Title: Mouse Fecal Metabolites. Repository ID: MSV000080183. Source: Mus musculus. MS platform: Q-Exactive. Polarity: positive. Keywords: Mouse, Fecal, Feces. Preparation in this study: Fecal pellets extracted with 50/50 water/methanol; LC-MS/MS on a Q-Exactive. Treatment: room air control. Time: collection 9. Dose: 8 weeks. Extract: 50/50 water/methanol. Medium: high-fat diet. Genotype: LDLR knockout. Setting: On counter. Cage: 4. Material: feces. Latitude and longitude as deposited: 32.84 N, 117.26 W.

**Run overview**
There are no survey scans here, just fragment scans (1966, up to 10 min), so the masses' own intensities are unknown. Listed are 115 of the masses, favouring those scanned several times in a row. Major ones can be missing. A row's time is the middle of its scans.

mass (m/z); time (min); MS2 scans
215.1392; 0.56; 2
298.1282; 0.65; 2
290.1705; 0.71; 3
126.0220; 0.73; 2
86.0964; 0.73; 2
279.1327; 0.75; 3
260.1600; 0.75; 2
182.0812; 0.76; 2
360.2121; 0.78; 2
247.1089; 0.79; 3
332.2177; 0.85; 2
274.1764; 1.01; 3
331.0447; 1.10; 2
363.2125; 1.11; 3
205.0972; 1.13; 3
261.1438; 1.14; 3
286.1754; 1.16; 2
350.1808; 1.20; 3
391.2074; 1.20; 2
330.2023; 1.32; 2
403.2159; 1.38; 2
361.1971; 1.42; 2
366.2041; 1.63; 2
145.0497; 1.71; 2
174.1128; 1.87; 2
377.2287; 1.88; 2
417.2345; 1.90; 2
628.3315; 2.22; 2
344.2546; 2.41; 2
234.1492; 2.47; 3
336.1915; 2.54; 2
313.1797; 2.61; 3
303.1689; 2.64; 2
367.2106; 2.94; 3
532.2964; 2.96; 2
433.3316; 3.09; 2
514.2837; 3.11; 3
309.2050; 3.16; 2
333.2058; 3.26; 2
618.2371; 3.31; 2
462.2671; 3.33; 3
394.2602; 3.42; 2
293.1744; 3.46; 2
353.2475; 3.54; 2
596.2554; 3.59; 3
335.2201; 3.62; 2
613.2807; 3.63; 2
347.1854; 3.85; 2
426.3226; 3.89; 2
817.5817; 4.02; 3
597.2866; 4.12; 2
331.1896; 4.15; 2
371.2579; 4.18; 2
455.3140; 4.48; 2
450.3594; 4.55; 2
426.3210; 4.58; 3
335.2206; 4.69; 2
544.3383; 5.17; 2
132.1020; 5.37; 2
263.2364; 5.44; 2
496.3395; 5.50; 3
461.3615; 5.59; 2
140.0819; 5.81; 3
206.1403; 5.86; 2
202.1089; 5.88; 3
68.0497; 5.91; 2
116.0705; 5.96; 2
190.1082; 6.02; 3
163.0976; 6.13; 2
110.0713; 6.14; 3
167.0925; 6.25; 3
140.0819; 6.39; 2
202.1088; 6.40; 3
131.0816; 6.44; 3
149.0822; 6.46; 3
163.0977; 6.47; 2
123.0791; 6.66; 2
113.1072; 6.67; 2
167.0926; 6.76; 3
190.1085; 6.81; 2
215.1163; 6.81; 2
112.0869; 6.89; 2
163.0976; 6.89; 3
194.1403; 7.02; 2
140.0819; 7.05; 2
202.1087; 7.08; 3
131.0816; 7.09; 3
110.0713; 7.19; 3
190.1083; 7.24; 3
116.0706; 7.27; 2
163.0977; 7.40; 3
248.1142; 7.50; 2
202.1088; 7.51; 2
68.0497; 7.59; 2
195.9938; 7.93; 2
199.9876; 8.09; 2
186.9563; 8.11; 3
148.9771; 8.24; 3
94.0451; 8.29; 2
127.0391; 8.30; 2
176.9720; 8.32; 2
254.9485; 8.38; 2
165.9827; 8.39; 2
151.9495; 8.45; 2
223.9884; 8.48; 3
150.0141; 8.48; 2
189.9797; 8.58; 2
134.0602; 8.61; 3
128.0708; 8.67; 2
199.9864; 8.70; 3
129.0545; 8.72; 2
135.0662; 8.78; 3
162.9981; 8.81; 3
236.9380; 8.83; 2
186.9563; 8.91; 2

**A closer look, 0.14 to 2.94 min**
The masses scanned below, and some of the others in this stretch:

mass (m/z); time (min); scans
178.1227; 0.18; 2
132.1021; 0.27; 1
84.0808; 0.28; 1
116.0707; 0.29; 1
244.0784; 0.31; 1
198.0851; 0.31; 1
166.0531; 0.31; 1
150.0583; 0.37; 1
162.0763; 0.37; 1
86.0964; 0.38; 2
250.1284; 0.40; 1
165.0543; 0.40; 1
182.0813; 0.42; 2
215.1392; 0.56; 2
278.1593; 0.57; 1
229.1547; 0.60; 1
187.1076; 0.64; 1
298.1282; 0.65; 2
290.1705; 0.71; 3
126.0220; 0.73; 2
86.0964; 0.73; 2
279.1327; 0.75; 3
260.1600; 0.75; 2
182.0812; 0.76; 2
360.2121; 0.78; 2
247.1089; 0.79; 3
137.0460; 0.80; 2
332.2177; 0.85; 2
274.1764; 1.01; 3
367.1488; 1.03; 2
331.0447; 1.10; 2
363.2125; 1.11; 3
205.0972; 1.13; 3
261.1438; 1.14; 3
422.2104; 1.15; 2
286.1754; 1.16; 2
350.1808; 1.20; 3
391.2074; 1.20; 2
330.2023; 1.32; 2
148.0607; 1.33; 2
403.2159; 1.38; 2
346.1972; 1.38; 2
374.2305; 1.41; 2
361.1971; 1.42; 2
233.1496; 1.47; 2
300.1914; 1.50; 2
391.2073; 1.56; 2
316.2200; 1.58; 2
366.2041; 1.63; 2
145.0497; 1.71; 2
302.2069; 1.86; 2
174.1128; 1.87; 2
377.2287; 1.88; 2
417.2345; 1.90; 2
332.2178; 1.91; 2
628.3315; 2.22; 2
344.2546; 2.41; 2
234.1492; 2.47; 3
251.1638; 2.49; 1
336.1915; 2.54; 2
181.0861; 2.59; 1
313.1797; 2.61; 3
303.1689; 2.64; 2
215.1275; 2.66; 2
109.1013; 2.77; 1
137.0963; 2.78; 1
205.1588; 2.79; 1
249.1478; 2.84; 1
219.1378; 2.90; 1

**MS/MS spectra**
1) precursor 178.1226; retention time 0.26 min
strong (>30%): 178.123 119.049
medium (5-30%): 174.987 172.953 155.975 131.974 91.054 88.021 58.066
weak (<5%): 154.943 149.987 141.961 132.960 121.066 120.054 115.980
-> The ion is C11H16NO+. Estimated probability 0.99.
Fragment ions:
- m/z 58.066 C3H8N+ loss of C8H8O
- m/z 91.054 C7H7+ loss of C4H9NO
- m/z 119.049 C8H7O+ loss of C3H9N
- m/z 178.123 C11H16NO+ (precursor)
Ranked candidates for C11H16NO [M]+:
- (2-formylphenyl)methyl-trimethylazanium, C[N+](C)(C)Cc1ccccc1C=O, p=28%
- (3-formylphenyl)methyl-trimethylazanium, C[N+](C)(C)Cc1cccc(C=O)c1, p=22%
- trimethyl(phenacyl)azanium, C[N+](C)(C)CC(=O)c1ccccc1, p=10%
- none of these, p=40%

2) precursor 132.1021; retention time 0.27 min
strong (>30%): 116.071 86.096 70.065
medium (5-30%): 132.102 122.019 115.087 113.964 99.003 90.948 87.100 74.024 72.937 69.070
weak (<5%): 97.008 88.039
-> The ion is C6H14NO2+. Possibly formed in the source. Estimated probability 1.00.
Fragment ions:
- m/z 69.070 C5H9+ loss of CH5NO2
- m/z 70.065 C4H8N+ loss of C2H6O2
- m/z 74.024 C2H4NO2+ loss of C4H10
- m/z 86.096 C5H12N+ loss of CH2O2
- m/z 88.039 C3H6NO2+ loss of C3H8
- m/z 116.071 C5H10NO2+ loss of CH4
- m/z 132.102 C6H14NO2+ (precursor)

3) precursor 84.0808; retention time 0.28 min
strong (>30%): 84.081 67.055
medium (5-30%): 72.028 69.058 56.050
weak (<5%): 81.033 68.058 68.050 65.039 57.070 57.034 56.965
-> The ion is C5H10N+. Possibly formed in the source. Estimated probability 0.92.
Fragment ions:
- m/z 56.050 C3H6N+ loss of C2H4
- m/z 57.070 C4H9+ loss of HCN
- m/z 67.055 C5H7+ loss of NH3
- m/z 84.081 C5H10N+ (precursor)

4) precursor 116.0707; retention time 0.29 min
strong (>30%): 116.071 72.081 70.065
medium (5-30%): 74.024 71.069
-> The ion is C5H10NO2+. Possibly formed in the source. Estimated probability 1.00.
Fragment ions:
- m/z 70.065 C4H8N+ loss of CH2O2
- m/z 72.081 C4H10N+ loss of CO2
- m/z 74.024 C2H4NO2+ loss of C3H6
- m/z 116.071 C5H10NO2+ (precursor)

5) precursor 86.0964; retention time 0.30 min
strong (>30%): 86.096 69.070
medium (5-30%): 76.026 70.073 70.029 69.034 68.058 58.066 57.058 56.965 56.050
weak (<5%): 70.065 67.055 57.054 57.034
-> The ion is C5H12N+. Estimated probability 1.00.
Fragment ions:
- m/z 56.050 C3H6N+ loss of C2H6
- m/z 58.066 C3H8N+ loss of C2H4
- m/z 69.070 C5H9+ loss of NH3
- m/z 86.096 C5H12N+ (precursor)
Ranked candidates:
- 1-amino-2-methylbutan-2-ol, CCC(C)(O)CN as [M+H-H2O]+, p=5%
- 2-methylbutan-1-imine, CCC(C)C=N as [M+H]+, p=5%
- none of these, p=90%

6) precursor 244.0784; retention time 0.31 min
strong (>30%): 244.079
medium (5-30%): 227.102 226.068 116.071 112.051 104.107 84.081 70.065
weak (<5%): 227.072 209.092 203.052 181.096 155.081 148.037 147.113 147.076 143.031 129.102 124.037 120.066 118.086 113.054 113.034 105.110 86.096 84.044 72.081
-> Likely formula C8H15NO6 ([M+Na]+, ion C8H15NNaO6+). Estimated probability 0.99.
Fragment ions:
- m/z 70.065 C4H8N+ loss of C4H7NaO6
- m/z 72.081 C4H10N+ loss of C4H5NaO6
- m/z 84.044 C4H6NO+ loss of C4H9NaO5
- m/z 84.081 C5H10N+ loss of C3H5NaO6
- m/z 86.096 C5H12N+ loss of C3H3NaO6
- m/z 104.107 C5H14NO+ loss of C3HNaO5
- m/z 116.071 C5H10NO2+ loss of C3H5NaO4
- m/z 120.066 C4H10NO3+ loss of C4H5NaO3
- m/z 124.037 C4H7NNaO2+ loss of C4H8O4
- m/z 143.031 C4H8NaO4+ loss of C4H7NO2
- m/z 226.068 C8H13NNaO5+ loss of H2O
- m/z 244.079 C8H15NNaO6+ (precursor)
Ranked candidates for C8H15NO6 [M+Na]+:
- C=C(O)NC1C(O)OC(CO)C(O)C1O, p=9%
- N-Acetyl-D-Mannosamine, CC(=O)NC(C=O)C(O)C(O)C(O)CO, p=4%
- none of these, p=87%

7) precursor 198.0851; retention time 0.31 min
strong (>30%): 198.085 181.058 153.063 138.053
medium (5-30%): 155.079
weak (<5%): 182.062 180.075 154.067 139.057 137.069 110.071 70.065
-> Putatively Citrulline (C6H13N3O3, [M+Na]+): C(CCC(N)C(=O)O)NC(N)=O.
Fragment ions:
- m/z 137.069 C5H10N2NaO+ loss of CH3NO2
- m/z 138.053 C5H9NNaO2+ loss of CH4N2O
- m/z 153.063 C5H10N2NaO2+ loss of CH3NO
- m/z 155.079 C5H12N2NaO2+ loss of HNCO
- m/z 180.075 C6H11N3NaO2+ loss of H2O
- m/z 181.058 C6H10N2NaO3+ loss of NH3
- m/z 198.085 C6H13N3NaO3+ (precursor)

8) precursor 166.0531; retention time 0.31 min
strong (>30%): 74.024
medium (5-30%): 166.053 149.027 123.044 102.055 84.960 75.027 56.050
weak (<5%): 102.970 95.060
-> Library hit: Methionine sulfoxide; C5H11NO3S; [M+H]+; S(C)(=O)CCC(N)C(=O)O.
Fragment ions:
- m/z 56.050 C3H6N+ loss of C2H6O3S
- m/z 74.024 C2H4NO2+ loss of C3H8OS
- m/z 102.055 C4H8NO2+ loss of CH4OS
- m/z 149.027 C5H9O3S+ loss of NH3
- m/z 166.053 C5H12NO3S+ (precursor)

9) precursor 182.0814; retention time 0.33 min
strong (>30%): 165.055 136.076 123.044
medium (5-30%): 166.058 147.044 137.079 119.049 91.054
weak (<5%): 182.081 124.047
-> [M+H]+ of Tyrosine (C9H11NO3); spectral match. NC(Cc1ccc(O)cc1)C(=O)O.
Fragment ions:
- m/z 91.054 C7H7+ loss of C2H5NO3
- m/z 119.049 C8H7O+ loss of CH5NO2
- m/z 123.044 C7H7O2+ loss of C2H5NO
- m/z 136.076 C8H10NO+ loss of CH2O2
- m/z 147.044 C9H7O2+ loss of H2O + NH3
- m/z 165.055 C9H9O3+ loss of NH3
- m/z 182.081 C9H12NO3+ (precursor)

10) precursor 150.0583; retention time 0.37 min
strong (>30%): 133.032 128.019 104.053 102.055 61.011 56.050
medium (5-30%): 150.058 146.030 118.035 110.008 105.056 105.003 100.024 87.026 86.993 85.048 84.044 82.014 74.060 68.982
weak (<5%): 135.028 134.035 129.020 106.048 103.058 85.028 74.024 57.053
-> C5H11NO2S, [M+H]+: Methionine or an isomer (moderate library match). CSCCC(N)C(=O)O.
Fragment ions:
- m/z 56.050 C3H6N+ loss of C2H6O2S
- m/z 61.011 C2H5S+ loss of C3H7NO2
- m/z 74.024 C2H4NO2+ loss of C3H8S
- m/z 74.060 C3H8NO+ loss of C2H4OS
- m/z 84.044 C4H6NO+
- m/z 85.028 C4H5O2+
- m/z 87.026 C4H7S+ loss of CH5NO2
- m/z 102.055 C4H8NO2+ loss of CH4S
- m/z 104.053 C4H10NS+ loss of CH2O2
- m/z 133.032 C5H9O2S+ loss of NH3
- m/z 150.058 C5H12NO2S+ (precursor)

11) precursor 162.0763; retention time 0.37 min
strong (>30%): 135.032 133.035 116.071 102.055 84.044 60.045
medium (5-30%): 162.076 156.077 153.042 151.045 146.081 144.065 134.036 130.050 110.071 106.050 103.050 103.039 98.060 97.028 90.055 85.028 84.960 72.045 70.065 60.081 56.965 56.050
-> The ion is C6H12NO4+. Possibly formed in the source. Estimated probability 0.99.
Fragment ions:
- m/z 56.050 C3H6N+ loss of C3H6O4
- m/z 60.045 C2H6NO+ loss of C4H6O3
- m/z 60.081 C3H10N+ loss of C3H2O4
- m/z 70.065 C4H8N+ loss of C2H4O4
- m/z 72.045 C3H6NO+ loss of C3H6O3
- m/z 84.044 C4H6NO+ loss of C2H6O3
- m/z 85.028 C4H5O2+ loss of C2H7NO2
- m/z 90.055 C3H8NO2+ loss of C3H4O2
- m/z 97.028 C5H5O2+
- m/z 98.060 C5H8NO+ loss of CH2O2 + H2O
- m/z 102.055 C4H8NO2+ loss of C2H4O2
- m/z 103.039 C4H7O3+ loss of C2H5NO
- m/z 106.050 C3H8NO3+ loss of C3H4O
- m/z 116.071 C5H10NO2+ loss of CH2O2
- m/z 130.050 C5H8NO3+ loss of CH4O
- m/z 144.065 C6H10NO3+ loss of H2O
- m/z 162.076 C6H12NO4+ (precursor)

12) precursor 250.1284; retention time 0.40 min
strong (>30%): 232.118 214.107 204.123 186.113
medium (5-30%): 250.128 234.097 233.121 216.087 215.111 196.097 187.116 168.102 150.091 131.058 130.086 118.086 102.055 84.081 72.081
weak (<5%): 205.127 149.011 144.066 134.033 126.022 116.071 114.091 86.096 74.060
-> Likely formula C10H19NO6 ([M+H]+, ion C10H20NO6+). Estimated probability 0.98.
Fragment ions:
- m/z 72.081 C4H10N+ loss of C6H10O6
- m/z 84.081 C5H10N+ loss of C5H10O6
- m/z 86.096 C5H12N+ loss of C5H8O6
- m/z 102.055 C4H8NO2+ loss of C6H12O4
- m/z 118.086 C5H12NO2+ loss of C5H8O4
- m/z 130.086 C6H12NO2+ loss of C4H8O4
- m/z 144.066 C6H10NO3+ loss of C4H10O3
- m/z 150.091 C9H12NO+
- m/z 168.102 C9H14NO2+
- m/z 186.113 C9H16NO3+ loss of CH2O2 + H2O
- m/z 196.097 C10H14NO3+ loss of 3 H2O
- m/z 204.123 C9H18NO4+ loss of CH2O2
- m/z 214.107 C10H16NO4+ loss of 2 H2O
- m/z 216.087 C9H14NO5+
- m/z 232.118 C10H18NO5+ loss of H2O
- m/z 234.097 C9H16NO6+ loss of CH4
- m/z 250.128 C10H20NO6+ (precursor)
Ranked candidates for C10H19NO6 [M+H]+:
- CC(C)C(NCC1(O)OCC(O)C1O)C(=O)O (in silico), p=14%
- CC(C)C(NCC(=O)C(O)C(O)CO)C(=O)O, p=13%
- O=C(O)CCCCNCC1(O)OCC(O)C1O, p=4%
- none of these, p=69%

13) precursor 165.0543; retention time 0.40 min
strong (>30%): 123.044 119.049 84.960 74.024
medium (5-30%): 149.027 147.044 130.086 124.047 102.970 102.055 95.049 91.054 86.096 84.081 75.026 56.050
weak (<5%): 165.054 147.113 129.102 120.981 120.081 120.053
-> Appears at about the same time as scan 9, and together they fit one molecule, C9H11NO3, as [M+H]+ there and [M+H-NH3]+ here. That would make the ion C9H9O3+.
Fragment ions:
- m/z 91.054 C7H7+ loss of C2H2O3
- m/z 95.049 C6H7O+ loss of C3H2O2
- m/z 119.049 C8H7O+ loss of CH2O2
- m/z 123.044 C7H7O2+ loss of C2H2O
- m/z 147.044 C9H7O2+ loss of H2O
- m/z 165.054 C9H9O3+ (precursor)

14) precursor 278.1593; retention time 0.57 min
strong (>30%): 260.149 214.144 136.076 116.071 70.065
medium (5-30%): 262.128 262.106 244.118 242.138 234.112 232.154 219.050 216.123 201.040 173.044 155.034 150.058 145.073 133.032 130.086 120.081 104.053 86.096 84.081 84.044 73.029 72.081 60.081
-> Likely formula C12H23NO6 ([M+H]+, ion C12H24NO6+). Estimated probability 0.93.
Fragment ions:
- m/z 60.081 C3H10N+
- m/z 70.065 C4H8N+
- m/z 72.081 C4H10N+
- m/z 73.029 C3H5O2+
- m/z 84.044 C4H6NO+ loss of C8H18O5
- m/z 84.081 C5H10N+ loss of C7H14O6
- m/z 86.096 C5H12N+ loss of C7H12O6
- m/z 116.071 C5H10NO2+ loss of C7H14O4
- m/z 120.081 C8H10N+
- m/z 130.086 C6H12NO2+ loss of C6H12O4
- m/z 136.076 C8H10NO+
- m/z 214.144 C11H20NO3+ loss of CH2O2 + H2O
- m/z 216.123 C10H18NO4+ loss of C2H6O2
- m/z 232.154 C11H22NO4+ loss of CH2O2
- m/z 242.138 C12H20NO4+ loss of 2 H2O
- m/z 244.118 C11H18NO5+
- m/z 260.149 C12H22NO5+ loss of H2O
- m/z 262.128 C11H20NO6+ loss of CH4

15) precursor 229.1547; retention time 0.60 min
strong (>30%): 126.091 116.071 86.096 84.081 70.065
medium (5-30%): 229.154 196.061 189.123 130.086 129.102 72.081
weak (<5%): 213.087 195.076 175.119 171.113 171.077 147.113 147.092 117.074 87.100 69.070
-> Likely formula C11H20N2O3 ([M+H]+, ion C11H21N2O3+). Estimated probability 0.98. Class: Carboxylic acids and derivatives.
Fragment ions:
- m/z 69.070 C5H9+ loss of C6H12N2O3
- m/z 70.065 C4H8N+ loss of C7H13NO3
- m/z 72.081 C4H10N+ loss of C7H11NO3
- m/z 84.081 C5H10N+ loss of C6H11NO3
- m/z 86.096 C5H12N+ loss of C6H9NO3
- m/z 116.071 C5H10NO2+ loss of C6H11NO
- m/z 126.091 C7H12NO+ loss of C4H9NO2
- m/z 129.102 C6H13N2O+ loss of C5H8O2
- m/z 130.086 C6H12NO2+ loss of C5H9NO
- m/z 147.092 C9H11N2+
- m/z 147.113 C6H15N2O2+ loss of C5H6O
- m/z 171.077 C7H11N2O3+ loss of C4H10
- m/z 189.123 C8H17N2O3+ loss of C3H4
- m/z 229.154 C11H21N2O3+ (precursor)
Ranked candidates for C11H20N2O3 [M+H]+:
- Leucylproline, CC(C)CC(N)C(=O)N1CCCC1C(=O)O, p=23%
- H-Ile-Pro-OH, CCC(C)C(N)C(=O)N1CCCC1C(=O)O, p=8%
- none of these, p=69%

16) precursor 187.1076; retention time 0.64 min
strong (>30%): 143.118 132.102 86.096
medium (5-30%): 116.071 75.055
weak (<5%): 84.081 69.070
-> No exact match. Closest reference: Gly-Ile, CCC(C)C(NC(=O)CN)C(=O)O ([M+H]+ 189.1234), shifted by -2.0157 (-H2). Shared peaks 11, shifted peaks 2. Ion C8H15N2O3+, neutral C8H14N2O3. The link is tentative.
Fragment ions:
- m/z 69.070 C5H9+ loss of C3H6N2O3
- m/z 75.055 C2H7N2O+ loss of C6H8O2
- m/z 84.081 C5H10N+ loss of C3H5NO3
- m/z 86.096 C5H12N+ loss of C3H3NO3
- m/z 116.071 C5H10NO2+ loss of C3H5NO
- m/z 132.102 C6H14NO2+ loss of C2HNO
- m/z 143.118 C7H15N2O+ loss of CO2

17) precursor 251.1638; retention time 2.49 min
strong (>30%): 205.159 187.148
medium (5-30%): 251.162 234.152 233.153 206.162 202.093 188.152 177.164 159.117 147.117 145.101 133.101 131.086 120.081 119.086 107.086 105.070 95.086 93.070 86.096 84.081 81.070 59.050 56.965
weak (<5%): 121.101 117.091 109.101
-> Likely formula C15H22O3 ([M+H]+, ion C15H23O3+). Estimated probability 0.97.
Fragment ions:
- m/z 59.050 C3H7O+ loss of C12H16O2
- m/z 81.070 C6H9+ loss of C9H14O3
- m/z 93.070 C7H9+ loss of C8H14O3
- m/z 95.086 C7H11+ loss of C8H12O3
- m/z 105.070 C8H9+ loss of C7H14O3
- m/z 107.086 C8H11+ loss of C7H12O3
- m/z 117.091 C6H13O2+ loss of C9H10O
- m/z 119.086 C9H11+ loss of C6H12O3
- m/z 121.101 C9H13+ loss of C6H10O3
- m/z 131.086 C10H11+ loss of C5H12O3
- m/z 133.101 C10H13+ loss of C5H10O3
- m/z 145.101 C11H13+ loss of C4H10O3
- m/z 147.117 C11H15+ loss of C4H8O3
- m/z 159.117 C12H15+ loss of C3H8O3
- m/z 177.164 C13H21+ loss of C2H2O3
- m/z 187.148 C14H19+ loss of CH2O2 + H2O
- m/z 205.159 C14H21O+ loss of CH2O2
- m/z 233.153 C15H21O2+ loss of H2O
- m/z 251.162 C15H23O3+ (precursor)

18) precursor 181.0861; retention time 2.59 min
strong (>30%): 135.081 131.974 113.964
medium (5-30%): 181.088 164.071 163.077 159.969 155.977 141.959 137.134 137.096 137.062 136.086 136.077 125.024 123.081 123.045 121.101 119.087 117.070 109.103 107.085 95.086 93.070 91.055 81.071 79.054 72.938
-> The ion is C10H13O3+. Estimated probability 1.00.
Fragment ions:
- m/z 79.054 C6H7+ loss of C4H6O3
- m/z 81.071 C6H9+ loss of C4H4O3
- m/z 91.055 C7H7+ loss of C3H6O3
- m/z 93.070 C7H9+ loss of C3H4O3
- m/z 95.086 C7H11+ loss of C3H2O3
- m/z 107.085 C8H11+ loss of C2H2O3
- m/z 117.070 C9H9+ loss of CH2O2 + H2O
- m/z 123.081 C8H11O+ loss of C2H2O2
- m/z 125.024 C6H5O3+ loss of C4H8
- m/z 135.081 C9H11O+ loss of CH2O2
- m/z 137.096 C9H13O+ loss of CO2

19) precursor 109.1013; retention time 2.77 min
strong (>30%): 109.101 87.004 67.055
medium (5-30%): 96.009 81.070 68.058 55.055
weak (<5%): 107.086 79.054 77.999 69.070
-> The ion is C8H13+. Estimated probability 1.00.
Fragment ions:
- m/z 55.055 C4H7+ loss of C4H6
- m/z 67.055 C5H7+ loss of C3H6
- m/z 81.070 C6H9+ loss of C2H4
- m/z 109.101 C8H13+ (precursor)

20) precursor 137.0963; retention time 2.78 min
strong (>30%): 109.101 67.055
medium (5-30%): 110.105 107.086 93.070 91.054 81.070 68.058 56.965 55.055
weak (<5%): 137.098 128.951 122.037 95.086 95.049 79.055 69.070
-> The ion is C9H13O+. Estimated probability 1.00.
Fragment ions:
- m/z 55.055 C4H7+ loss of C5H6O
- m/z 67.055 C5H7+ loss of C4H6O
- m/z 69.070 C5H9+ loss of C4H4O
- m/z 81.070 C6H9+ loss of C3H4O
- m/z 91.054 C7H7+ loss of C2H6O
- m/z 93.070 C7H9+ loss of C2H4O
- m/z 95.049 C6H7O+ loss of C3H6
- m/z 107.086 C8H11+ loss of CH2O
- m/z 109.101 C8H13+ loss of CO

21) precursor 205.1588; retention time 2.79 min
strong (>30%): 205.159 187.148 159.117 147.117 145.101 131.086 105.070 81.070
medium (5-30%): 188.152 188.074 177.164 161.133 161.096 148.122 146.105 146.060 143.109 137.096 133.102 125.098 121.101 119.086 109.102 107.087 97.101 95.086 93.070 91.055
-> The ion is C14H21O+. Estimated probability 1.00.
Fragment ions:
- m/z 81.070 C6H9+ loss of C8H12O
- m/z 91.055 C7H7+ loss of C7H14O
- m/z 93.070 C7H9+ loss of C7H12O
- m/z 95.086 C7H11+ loss of C7H10O
- m/z 97.101 C7H13+ loss of C7H8O
- m/z 105.070 C8H9+ loss of C6H12O
- m/z 119.086 C9H11+ loss of C5H10O
- m/z 121.101 C9H13+ loss of C5H8O
- m/z 131.086 C10H11+ loss of C4H10O
- m/z 133.102 C10H13+ loss of C4H8O
- m/z 137.096 C9H13O+ loss of C5H8
- m/z 145.101 C11H13+ loss of C3H8O
- m/z 147.117 C11H15+ loss of C3H6O
- m/z 159.117 C12H15+ loss of C2H6O
- m/z 161.096 C11H13O+ loss of C3H8
- m/z 161.133 C12H17+ loss of C2H4O
- m/z 177.164 C13H21+ loss of CO
- m/z 187.148 C14H19+ loss of H2O
- m/z 205.159 C14H21O+ (precursor)

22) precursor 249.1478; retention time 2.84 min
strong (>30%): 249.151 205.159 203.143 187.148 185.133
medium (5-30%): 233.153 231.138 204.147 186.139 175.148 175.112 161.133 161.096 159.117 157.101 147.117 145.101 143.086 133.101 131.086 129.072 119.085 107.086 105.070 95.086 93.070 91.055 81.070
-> Likely formula C15H20O3 ([M+H]+, ion C15H21O3+). Estimated probability 0.77.
Fragment ions:
- m/z 81.070 C6H9+ loss of C9H12O3
- m/z 91.055 C7H7+ loss of C8H14O3
- m/z 93.070 C7H9+ loss of C8H12O3
- m/z 95.086 C7H11+ loss of C8H10O3
- m/z 105.070 C8H9+ loss of C7H12O3
- m/z 107.086 C8H11+ loss of C7H10O3
- m/z 119.085 C9H11+ loss of C6H10O3
- m/z 131.086 C10H11+ loss of C5H10O3
- m/z 133.101 C10H13+ loss of C5H8O3
- m/z 143.086 C11H11+ loss of C4H10O3
- m/z 145.101 C11H13+ loss of C4H8O3
- m/z 147.117 C11H15+ loss of C4H6O3
- m/z 157.101 C12H13+ loss of C3H8O3
- m/z 159.117 C12H15+ loss of C3H6O3
- m/z 161.096 C11H13O+ loss of C4H8O2
- m/z 161.133 C12H17+ loss of C3H4O3
- m/z 175.112 C12H15O+ loss of C3H6O2
- m/z 175.148 C13H19+ loss of C2H2O3
- m/z 185.133 C14H17+ loss of CH2O2 + H2O
- m/z 187.148 C14H19+ loss of CH2O3
- m/z 203.143 C14H19O+ loss of CH2O2
- m/z 205.159 C14H21O+ loss of CO2
- m/z 231.138 C15H19O2+ loss of H2O
- m/z 249.151 C15H21O3+ (precursor)

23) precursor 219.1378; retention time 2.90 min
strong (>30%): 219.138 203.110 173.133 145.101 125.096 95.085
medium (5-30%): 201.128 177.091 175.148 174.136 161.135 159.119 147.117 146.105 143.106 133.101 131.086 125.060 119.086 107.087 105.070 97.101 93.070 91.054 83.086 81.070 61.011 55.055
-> The ion is C14H19O2+. Estimated probability 1.00.
Fragment ions:
- m/z 55.055 C4H7+ loss of C10H12O2
- m/z 81.070 C6H9+ loss of C8H10O2
- m/z 83.086 C6H11+ loss of C8H8O2
- m/z 91.054 C7H7+ loss of C7H12O2
- m/z 93.070 C7H9+ loss of C7H10O2
- m/z 95.085 C7H11+ loss of C7H8O2
- m/z 97.101 C7H13+ loss of C7H6O2
- m/z 105.070 C8H9+ loss of C6H10O2
- m/z 119.086 C9H11+ loss of C5H8O2
- m/z 125.060 C7H9O2+ loss of C7H10
- m/z 125.096 C8H13O+ loss of C6H6O
- m/z 131.086 C10H11+ loss of C4H8O2
- m/z 133.101 C10H13+ loss of C4H6O2
- m/z 143.106 C8H15O2+ loss of C6H4
- m/z 145.101 C11H13+ loss of C3H6O2
- m/z 147.117 C11H15+ loss of C3H4O2
- m/z 173.133 C13H17+ loss of CH2O2
- m/z 175.148 C13H19+ loss of CO2
- m/z 177.091 C11H13O2+ loss of C3H6
- m/z 201.128 C14H17O+ loss of H2O
- m/z 219.138 C14H19O2+ (precursor)

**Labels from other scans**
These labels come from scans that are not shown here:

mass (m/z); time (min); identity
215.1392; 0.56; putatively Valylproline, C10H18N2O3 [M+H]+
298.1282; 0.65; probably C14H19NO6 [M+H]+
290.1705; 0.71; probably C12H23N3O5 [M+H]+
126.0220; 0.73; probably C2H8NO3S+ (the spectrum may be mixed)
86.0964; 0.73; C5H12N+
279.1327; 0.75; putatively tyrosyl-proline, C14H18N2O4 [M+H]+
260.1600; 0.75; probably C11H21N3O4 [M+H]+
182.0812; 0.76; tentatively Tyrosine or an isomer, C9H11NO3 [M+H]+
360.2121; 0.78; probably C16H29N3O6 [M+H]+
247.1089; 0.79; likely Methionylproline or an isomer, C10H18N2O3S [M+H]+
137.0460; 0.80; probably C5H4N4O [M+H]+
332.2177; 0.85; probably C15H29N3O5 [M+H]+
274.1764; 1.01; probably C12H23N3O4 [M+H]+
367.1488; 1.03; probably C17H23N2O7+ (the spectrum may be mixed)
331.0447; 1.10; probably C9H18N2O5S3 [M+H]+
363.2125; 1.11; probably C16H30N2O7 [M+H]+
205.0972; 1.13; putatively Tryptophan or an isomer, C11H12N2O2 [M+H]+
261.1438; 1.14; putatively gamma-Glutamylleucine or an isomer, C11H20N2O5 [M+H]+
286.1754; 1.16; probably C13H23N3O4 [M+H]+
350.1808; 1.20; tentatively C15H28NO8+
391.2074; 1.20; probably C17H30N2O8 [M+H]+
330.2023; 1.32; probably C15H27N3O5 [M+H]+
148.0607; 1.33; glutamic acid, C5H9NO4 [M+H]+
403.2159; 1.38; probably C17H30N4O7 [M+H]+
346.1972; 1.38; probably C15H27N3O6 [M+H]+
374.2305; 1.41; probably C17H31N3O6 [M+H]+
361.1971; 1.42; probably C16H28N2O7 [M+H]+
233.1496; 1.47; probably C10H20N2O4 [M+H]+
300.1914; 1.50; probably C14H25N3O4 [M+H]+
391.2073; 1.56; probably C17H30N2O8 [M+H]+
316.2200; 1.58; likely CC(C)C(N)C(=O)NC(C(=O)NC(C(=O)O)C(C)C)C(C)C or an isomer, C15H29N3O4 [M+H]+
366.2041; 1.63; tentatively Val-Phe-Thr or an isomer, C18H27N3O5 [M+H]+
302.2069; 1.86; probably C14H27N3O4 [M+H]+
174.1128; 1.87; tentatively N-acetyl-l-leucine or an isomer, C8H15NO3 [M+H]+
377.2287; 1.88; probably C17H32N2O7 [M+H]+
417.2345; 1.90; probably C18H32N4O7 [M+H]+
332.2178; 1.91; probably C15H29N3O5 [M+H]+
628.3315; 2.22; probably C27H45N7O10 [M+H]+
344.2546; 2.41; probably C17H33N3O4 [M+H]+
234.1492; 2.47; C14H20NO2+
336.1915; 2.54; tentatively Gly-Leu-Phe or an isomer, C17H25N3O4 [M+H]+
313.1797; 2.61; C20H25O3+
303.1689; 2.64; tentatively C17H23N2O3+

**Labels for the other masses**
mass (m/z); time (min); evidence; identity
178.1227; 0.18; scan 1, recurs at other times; C11H16NO+ (perhaps background, or a peak's tail)
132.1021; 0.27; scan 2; C6H14NO2+
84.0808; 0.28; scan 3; C5H10N+
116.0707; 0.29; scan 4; C5H10NO2+
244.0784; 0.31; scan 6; probably C8H15NO6 [M+Na]+
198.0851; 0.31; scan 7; putatively Citrulline, C6H13N3O3 [M+Na]+
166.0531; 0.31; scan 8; putatively Methionine sulfoxide, C5H11NO3S [M+H]+
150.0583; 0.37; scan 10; tentatively Methionine or an isomer, C5H11NO2S [M+H]+
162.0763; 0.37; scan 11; C6H12NO4+
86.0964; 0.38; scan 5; C5H12N+
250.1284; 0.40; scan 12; probably C10H19NO6 [M+H]+
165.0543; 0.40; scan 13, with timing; probably [M+H-NH3]+ of the molecule that gives 182.0813 (putatively Tyrosine)
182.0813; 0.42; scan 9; putatively Tyrosine, C9H11NO3 [M+H]+
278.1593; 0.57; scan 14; probably C12H23NO6 [M+H]+
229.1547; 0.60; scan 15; probably C11H20N2O3 [M+H]+
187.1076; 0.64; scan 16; probably C8H14N2O3 [M+H]+
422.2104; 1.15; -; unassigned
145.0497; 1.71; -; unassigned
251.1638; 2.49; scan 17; probably C15H22O3 [M+H]+
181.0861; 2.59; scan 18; C10H13O3+
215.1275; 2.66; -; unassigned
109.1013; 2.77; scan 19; C8H13+
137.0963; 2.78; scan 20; C9H13O+
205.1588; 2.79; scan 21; C14H21O+
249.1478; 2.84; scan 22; probably C15H20O3 [M+H]+
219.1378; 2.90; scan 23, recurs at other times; C14H19O2+ (perhaps background, or a peak's tail)

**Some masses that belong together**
- At 0.42 min, 2 masses probably come from one molecule, putatively Tyrosine (C9H11NO3): 182.0813 [M+H]+ and 165.0543 [M+H-NH3]+.